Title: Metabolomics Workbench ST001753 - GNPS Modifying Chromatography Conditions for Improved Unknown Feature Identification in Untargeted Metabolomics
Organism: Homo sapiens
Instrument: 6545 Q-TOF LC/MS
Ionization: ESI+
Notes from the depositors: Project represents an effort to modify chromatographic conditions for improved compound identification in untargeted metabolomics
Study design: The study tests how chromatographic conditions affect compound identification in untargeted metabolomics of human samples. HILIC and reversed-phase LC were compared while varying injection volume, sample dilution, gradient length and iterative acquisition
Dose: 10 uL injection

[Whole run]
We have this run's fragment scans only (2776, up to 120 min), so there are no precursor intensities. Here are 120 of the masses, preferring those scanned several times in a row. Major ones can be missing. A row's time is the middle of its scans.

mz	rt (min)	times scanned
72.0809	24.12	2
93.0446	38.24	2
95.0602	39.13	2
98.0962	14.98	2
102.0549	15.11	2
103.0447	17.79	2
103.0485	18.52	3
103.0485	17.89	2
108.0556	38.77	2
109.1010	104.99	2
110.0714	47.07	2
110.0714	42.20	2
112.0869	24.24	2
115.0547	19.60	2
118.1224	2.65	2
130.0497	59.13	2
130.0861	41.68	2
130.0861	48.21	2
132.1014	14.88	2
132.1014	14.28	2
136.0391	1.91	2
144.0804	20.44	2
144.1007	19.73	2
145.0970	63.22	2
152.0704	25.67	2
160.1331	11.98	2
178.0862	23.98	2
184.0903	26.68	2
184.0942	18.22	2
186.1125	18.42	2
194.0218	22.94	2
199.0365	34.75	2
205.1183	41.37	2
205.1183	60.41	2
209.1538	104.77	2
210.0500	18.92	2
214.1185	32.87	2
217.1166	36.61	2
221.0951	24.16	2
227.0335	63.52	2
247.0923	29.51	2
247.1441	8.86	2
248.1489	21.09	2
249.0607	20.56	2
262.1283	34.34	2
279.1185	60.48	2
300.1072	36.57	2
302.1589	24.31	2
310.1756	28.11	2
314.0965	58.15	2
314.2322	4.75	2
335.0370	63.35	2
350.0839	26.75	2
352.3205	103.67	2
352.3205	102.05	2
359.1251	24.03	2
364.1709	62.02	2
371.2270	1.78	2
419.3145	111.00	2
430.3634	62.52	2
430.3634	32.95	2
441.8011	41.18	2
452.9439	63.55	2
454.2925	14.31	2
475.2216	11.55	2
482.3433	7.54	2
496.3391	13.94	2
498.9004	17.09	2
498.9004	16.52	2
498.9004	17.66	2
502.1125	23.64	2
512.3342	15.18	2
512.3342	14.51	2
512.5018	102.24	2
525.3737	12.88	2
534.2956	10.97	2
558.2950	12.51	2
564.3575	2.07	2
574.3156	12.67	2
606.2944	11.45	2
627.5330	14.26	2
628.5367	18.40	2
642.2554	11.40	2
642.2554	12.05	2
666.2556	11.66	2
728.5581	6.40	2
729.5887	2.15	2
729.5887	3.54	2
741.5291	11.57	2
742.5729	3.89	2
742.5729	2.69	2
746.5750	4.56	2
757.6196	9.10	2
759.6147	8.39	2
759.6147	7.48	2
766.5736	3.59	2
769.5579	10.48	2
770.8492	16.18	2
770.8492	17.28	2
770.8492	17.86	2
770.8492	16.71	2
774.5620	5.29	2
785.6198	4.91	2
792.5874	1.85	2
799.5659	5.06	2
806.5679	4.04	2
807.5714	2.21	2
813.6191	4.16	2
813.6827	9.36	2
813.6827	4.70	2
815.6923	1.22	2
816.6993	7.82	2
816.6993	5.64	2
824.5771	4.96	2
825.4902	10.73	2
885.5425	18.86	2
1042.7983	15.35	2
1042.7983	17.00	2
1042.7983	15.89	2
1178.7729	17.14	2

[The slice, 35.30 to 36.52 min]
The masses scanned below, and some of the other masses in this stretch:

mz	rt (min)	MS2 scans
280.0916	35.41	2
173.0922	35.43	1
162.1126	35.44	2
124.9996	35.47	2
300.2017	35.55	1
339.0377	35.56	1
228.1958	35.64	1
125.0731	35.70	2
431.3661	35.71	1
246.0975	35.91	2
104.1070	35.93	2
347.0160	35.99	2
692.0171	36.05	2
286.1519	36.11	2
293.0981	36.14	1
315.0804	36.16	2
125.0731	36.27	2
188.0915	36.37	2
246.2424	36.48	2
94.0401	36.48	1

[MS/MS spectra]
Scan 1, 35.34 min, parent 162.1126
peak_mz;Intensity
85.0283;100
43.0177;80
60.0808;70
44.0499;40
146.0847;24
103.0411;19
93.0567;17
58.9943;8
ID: Ion formula C7H16NO3+; adduct and structure open. Confidence 0.99.
Annotated peaks: 43.0177 = C2H3O+ loss of C5H13NO2; 44.0499 = C2H6N+ loss of C5H10O3; 60.0808 = C3H10N+ loss of C4H6O3; 85.0283 = C4H5O2+; 93.0567 = C6H7N+•

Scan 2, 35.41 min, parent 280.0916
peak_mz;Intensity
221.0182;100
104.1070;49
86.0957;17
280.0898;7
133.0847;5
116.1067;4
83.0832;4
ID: Best structure, with high confidence: Glycero-3-phosphocholine, C[N+](C)(C)CCOP(=O)([O-])OCC(O)CO (C8H20NO6P, [M+Na]+). Confidence 0.97. Class: Glycerophospholipids.
Structure candidates for C8H20NO6P [M+Na]+, most likely first: 0.97 Glycero-3-phosphocholine, C[N+](C)(C)CCOP(=O)([O-])OCC(O)CO; 0.03 something else
Annotated peaks: 86.0957 = C5H12N+ loss of C3H8NaO6P; 104.1070 = C5H14NO+ choline; 116.1067 = C6H14NO+ loss of C2H6NaO5P; 221.0182 = C5H11NaO6P+ from *CCOP(=O)([O-])OCC(O)CO; 280.0898 = C8H20NNaO6P+ precursor

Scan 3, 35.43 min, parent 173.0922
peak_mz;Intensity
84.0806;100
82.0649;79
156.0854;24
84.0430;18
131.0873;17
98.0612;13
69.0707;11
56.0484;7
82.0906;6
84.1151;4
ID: Likely formula C7H12N2O3 ([M+H]+, ion C7H13N2O3+). Confidence 0.84.
Annotated peaks: 56.0484 = C3H6N+ loss of C4H7NO3; 69.0707 = C5H9+ loss of C2H4N2O3; 82.0649 = C5H8N+ loss of C2H5NO3; 84.0806 = C5H10N+ loss of C2H3NO3

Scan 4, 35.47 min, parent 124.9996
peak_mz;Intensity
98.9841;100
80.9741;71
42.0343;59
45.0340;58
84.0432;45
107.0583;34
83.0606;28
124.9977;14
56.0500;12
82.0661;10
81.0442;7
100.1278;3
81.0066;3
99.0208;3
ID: Best ion formula, uncertain: C2H6O4P+. May be an in-source fragment. Confidence 0.82.
Annotated peaks: 45.0340 = C2H5O+ loss of HPO3; 80.9741 = H2O3P+ loss of C2H4O; 98.9841 = H4O4P+ loss of C2H2

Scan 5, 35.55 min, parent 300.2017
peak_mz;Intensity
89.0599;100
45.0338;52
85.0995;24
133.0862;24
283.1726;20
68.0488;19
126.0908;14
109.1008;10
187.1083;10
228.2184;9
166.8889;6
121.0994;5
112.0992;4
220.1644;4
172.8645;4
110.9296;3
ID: Likely Hexaethylene glycol, OCCOCCOCCOCCOCCOCCO (C12H26O7, [M+NH4]+). Confidence 0.86.
Structure candidates for C12H26O7 [M+NH4]+, most likely first: 0.86 Hexaethylene glycol, OCCOCCOCCOCCOCCOCCO; 0.14 something else
Annotated peaks: 45.0338 = C2H5O+; 89.0599 = C4H9O2+ from *CCOCCO; 109.1008 = C8H13+; 133.0862 = C6H13O3+ from *CCOCCOCCO

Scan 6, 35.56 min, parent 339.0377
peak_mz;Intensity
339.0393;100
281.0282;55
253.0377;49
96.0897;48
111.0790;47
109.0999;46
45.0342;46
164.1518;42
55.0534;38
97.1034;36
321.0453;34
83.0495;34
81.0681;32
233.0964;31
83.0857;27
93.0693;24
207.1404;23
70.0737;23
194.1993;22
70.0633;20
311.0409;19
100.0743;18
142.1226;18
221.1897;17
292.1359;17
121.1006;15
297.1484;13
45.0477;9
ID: Neutral losses: C3H2O3 to 253.0377. Low-mass fragments fit 121.1006 C9H13+, 93.0693 C7H9+, 83.0857 C6H11+, 83.0495 C5H7O+. No confident formula. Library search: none.

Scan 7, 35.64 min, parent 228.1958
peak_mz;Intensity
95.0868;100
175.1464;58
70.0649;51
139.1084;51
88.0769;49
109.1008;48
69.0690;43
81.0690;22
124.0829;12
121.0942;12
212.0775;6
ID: Ion formula C13H26NO2+; adduct and structure open.

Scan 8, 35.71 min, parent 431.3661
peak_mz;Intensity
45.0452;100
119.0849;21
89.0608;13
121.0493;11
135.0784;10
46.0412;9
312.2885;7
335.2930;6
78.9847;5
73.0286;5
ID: Low-mass fragments fit 119.0849 C9H11+, 73.0286 C3H5O2+. No confident formula. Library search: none.

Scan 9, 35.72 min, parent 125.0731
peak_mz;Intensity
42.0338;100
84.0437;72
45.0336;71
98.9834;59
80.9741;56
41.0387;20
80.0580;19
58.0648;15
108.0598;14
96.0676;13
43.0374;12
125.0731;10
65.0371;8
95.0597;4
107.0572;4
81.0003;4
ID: No confident formula. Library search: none.

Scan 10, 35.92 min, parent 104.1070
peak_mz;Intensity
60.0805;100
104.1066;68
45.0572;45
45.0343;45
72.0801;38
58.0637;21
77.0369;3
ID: [M]+ of C5H14NO; probably Choline, C[N+](C)(C)CCO or a near isomer. Confidence 0.86. Class: Organonitrogen compounds.
Structure candidates for C5H14NO [M]+, most likely first: 0.46 Choline, C[N+](C)(C)CCO; 0.54 something else
Annotated peaks: 45.0343 = C2H5O+ loss of C3H9N; 60.0805 = C3H10N+ loss of C2H4O; 72.0801 = C4H10N+ loss of CH4O; 104.1066 = C5H14NO+ precursor

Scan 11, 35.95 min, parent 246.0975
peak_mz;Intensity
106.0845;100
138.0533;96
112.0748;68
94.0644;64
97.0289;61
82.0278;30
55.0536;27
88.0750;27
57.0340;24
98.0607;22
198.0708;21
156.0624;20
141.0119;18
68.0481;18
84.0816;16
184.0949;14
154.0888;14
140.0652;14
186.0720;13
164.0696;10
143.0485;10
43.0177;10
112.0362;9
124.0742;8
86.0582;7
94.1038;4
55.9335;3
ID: Best ion formula, uncertain: C10H16NO6+. This scan alone may not settle the call. Confidence 0.70.
Annotated peaks: 43.0177 = C2H3O+; 55.0536 = C4H7+ loss of C6H9NO6; 57.0340 = C3H5O+ loss of C7H11NO5; 82.0278 = C4H4NO+ loss of C6H12O5; 84.0816 = C5H10N+ loss of C5H6O6; 88.0750 = C4H10NO+ loss of C6H6O5; 94.0644 = C6H8N+ loss of C4H8O6; 97.0289 = C5H5O2+ loss of C5H11NO4; 98.0607 = C5H8NO+ loss of C5H8O5; 112.0748 = C6H10NO+ loss of C4H6O5; 164.0696 = C9H10NO2+

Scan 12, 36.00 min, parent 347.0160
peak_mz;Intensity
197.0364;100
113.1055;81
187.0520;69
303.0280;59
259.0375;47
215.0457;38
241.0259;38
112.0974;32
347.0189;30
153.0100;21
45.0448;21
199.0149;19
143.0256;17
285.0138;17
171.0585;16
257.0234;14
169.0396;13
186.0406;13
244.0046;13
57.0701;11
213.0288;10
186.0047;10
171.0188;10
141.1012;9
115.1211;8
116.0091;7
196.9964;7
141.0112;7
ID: Low-mass fragments fit 57.0701 C4H9+. No confident formula. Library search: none.

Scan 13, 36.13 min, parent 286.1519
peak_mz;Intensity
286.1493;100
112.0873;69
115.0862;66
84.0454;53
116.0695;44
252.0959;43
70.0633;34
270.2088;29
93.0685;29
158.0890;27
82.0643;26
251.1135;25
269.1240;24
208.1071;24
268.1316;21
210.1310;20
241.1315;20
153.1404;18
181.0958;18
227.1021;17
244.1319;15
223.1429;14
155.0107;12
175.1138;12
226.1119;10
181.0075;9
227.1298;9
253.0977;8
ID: Neutral losses: CH3NO to 241.1315. Low-mass fragments fit 115.0862 C5H11N2O+. No confident formula. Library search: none.

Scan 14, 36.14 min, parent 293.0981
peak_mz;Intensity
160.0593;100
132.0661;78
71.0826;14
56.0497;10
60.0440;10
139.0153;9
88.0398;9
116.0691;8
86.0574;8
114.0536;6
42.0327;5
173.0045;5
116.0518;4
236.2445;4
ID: [M+H]+ of C10H16N2O8; best candidate, uncertain: EDTA, O=C(O)CN(CCN(CC(=O)O)CC(=O)O)CC(=O)O. Another ion of the same compound would help confirm this. Confidence 0.64.
Annotated peaks: 56.0497 = C3H6N+; 60.0440 = C2H6NO+; 88.0398 = C3H6NO2+; 132.0661 = C5H10NO3+ loss of C5H7NO5; 160.0593 = C6H10NO4+ loss of C4H7NO4

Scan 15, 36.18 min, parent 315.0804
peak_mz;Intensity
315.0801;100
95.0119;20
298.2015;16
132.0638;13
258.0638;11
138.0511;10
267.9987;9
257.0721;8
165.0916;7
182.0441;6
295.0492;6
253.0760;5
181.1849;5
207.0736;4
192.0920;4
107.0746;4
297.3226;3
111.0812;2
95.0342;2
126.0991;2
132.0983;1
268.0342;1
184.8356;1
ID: Elutes with scan 14, and together they fit one molecule, C10H16N2O8, as [M+H]+ there and [M+Na]+ here. So this ion is probably C10H16N2NaO8+.

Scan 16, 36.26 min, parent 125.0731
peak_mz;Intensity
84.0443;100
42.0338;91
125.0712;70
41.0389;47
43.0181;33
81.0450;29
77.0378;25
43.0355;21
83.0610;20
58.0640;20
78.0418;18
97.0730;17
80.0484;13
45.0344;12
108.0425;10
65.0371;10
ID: Best ion formula, uncertain: C6H9N2O+. Confidence 0.90.
Annotated peaks: 41.0389 = C3H5+ loss of C3H4N2O; 42.0338 = C2H4N+ loss of C4H5NO; 43.0181 = C2H3O+ loss of C4H6N2; 45.0344 = C2H5O+ loss of C4H4N2; 80.0484 = C5H6N+ loss of CH3NO; 81.0450 = C4H5N2+ loss of C2H4O; 83.0610 = C4H7N2+ loss of C2H2O; 84.0443 = C4H6NO+ loss of C2H3N; 125.0712 = C6H9N2O+ precursor

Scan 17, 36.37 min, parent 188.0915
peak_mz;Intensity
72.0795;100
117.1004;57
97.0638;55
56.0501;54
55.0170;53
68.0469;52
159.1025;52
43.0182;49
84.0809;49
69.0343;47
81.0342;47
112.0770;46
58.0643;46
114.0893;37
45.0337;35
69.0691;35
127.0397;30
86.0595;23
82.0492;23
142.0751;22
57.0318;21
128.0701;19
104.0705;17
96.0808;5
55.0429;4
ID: Likely formula C8H13NO4 ([M+H]+, ion C8H14NO4+). Confidence 0.80.
Annotated peaks: 43.0182 = C2H3O+ loss of C6H11NO3; 45.0337 = C2H5O+ loss of C6H9NO3; 55.0170 = C3H3O+ loss of C5H11NO3; 56.0501 = C3H6N+ loss of C5H8O4; 58.0643 = C3H8N+ loss of C5H6O4; 69.0343 = C4H5O+ loss of C4H9NO3; 69.0691 = C5H9+ loss of C3H5NO4; 81.0342 = C5H5O+ loss of C3H9NO3; 84.0809 = C5H10N+ loss of C3H4O4; 86.0595 = C4H8NO+ loss of C4H6O3; 96.0808 = C6H10N+ loss of C2H4O4; 97.0638 = C6H9O+ loss of C2H5NO3; 104.0705 = C4H10NO2+ loss of C4H4O2; 127.0397 = C6H7O3+ loss of C2H7NO; 128.0701 = C6H10NO2+ loss of C2H4O2

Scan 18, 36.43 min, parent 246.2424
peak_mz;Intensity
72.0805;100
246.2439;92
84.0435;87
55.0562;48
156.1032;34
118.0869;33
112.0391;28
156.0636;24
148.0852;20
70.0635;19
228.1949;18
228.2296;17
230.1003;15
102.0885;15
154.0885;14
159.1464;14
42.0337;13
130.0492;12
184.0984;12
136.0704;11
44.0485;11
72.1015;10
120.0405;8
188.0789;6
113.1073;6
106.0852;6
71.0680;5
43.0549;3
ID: Low-mass fragments fit 72.0805 C4H10N+, 42.0337 C2H4N+. No confident formula. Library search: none.

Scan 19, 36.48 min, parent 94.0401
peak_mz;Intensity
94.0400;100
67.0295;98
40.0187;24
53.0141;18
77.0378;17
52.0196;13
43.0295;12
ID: Likely formula C4H3N3 ([M+H]+, ion C4H4N3+). Confidence 0.96.
Structure candidates for C4H3N3 [M+H]+, most likely first: 0.08 1H-imidazole-5-carbonitrile, N#Cc1cnc[nH]1; 0.07 2-(aminomethylidene)propanedinitrile, N#CC(C#N)=CN; 0.85 something else
Annotated peaks: 40.0187 = C2H2N+ loss of C2H2N2; 53.0141 = C2HN2+ loss of C2H3N; 67.0295 = C3H3N2+ loss of HCN; 94.0400 = C4H4N3+ precursor

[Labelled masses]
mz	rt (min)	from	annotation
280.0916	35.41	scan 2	Glycero-3-phosphocholine, C8H20NO6P [M+Na]+
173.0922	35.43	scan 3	probably C7H12N2O3 [M+H]+
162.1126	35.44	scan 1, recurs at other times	C7H16NO3+ (perhaps background, or a peak's tail)
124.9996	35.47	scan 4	tentatively C2H6O4P+
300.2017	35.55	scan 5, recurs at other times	likely Hexaethylene glycol, C12H26O7 [M+NH4]+, usually a lab contaminant (perhaps background, or a peak's tail)
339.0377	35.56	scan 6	unknown
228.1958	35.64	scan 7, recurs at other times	probably C13H26NO2+ (perhaps background, or a peak's tail)
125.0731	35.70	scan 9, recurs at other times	unknown (perhaps background, or a peak's tail)
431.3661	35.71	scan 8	unknown
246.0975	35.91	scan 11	tentatively C10H16NO6+
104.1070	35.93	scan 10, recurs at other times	likely Choline or an isomer, C5H14NO [M]+ (perhaps background, or a peak's tail)
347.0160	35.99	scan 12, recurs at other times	unknown (perhaps background, or a peak's tail)
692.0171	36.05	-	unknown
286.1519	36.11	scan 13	unknown
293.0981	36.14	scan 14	tentatively EDTA, C10H16N2O8 [M+H]+, usually a lab contaminant
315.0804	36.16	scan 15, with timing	probably [M+Na]+ of the molecule that gives 293.0981 (tentatively EDTA), usually a lab contaminant
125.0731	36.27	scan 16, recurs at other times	tentatively C6H9N2O+ (perhaps background, or a peak's tail)
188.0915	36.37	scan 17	probably C8H13NO4 [M+H]+
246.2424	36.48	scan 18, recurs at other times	unknown (perhaps background, or a peak's tail)
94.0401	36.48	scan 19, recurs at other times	probably C4H3N3 [M+H]+ (perhaps background, or a peak's tail)

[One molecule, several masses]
- At 36.14 min, 2 masses probably come from one molecule, tentatively EDTA (C10H16N2O8), usually a lab contaminant: 293.0981 [M+H]+ and 315.0804 [M+Na]+.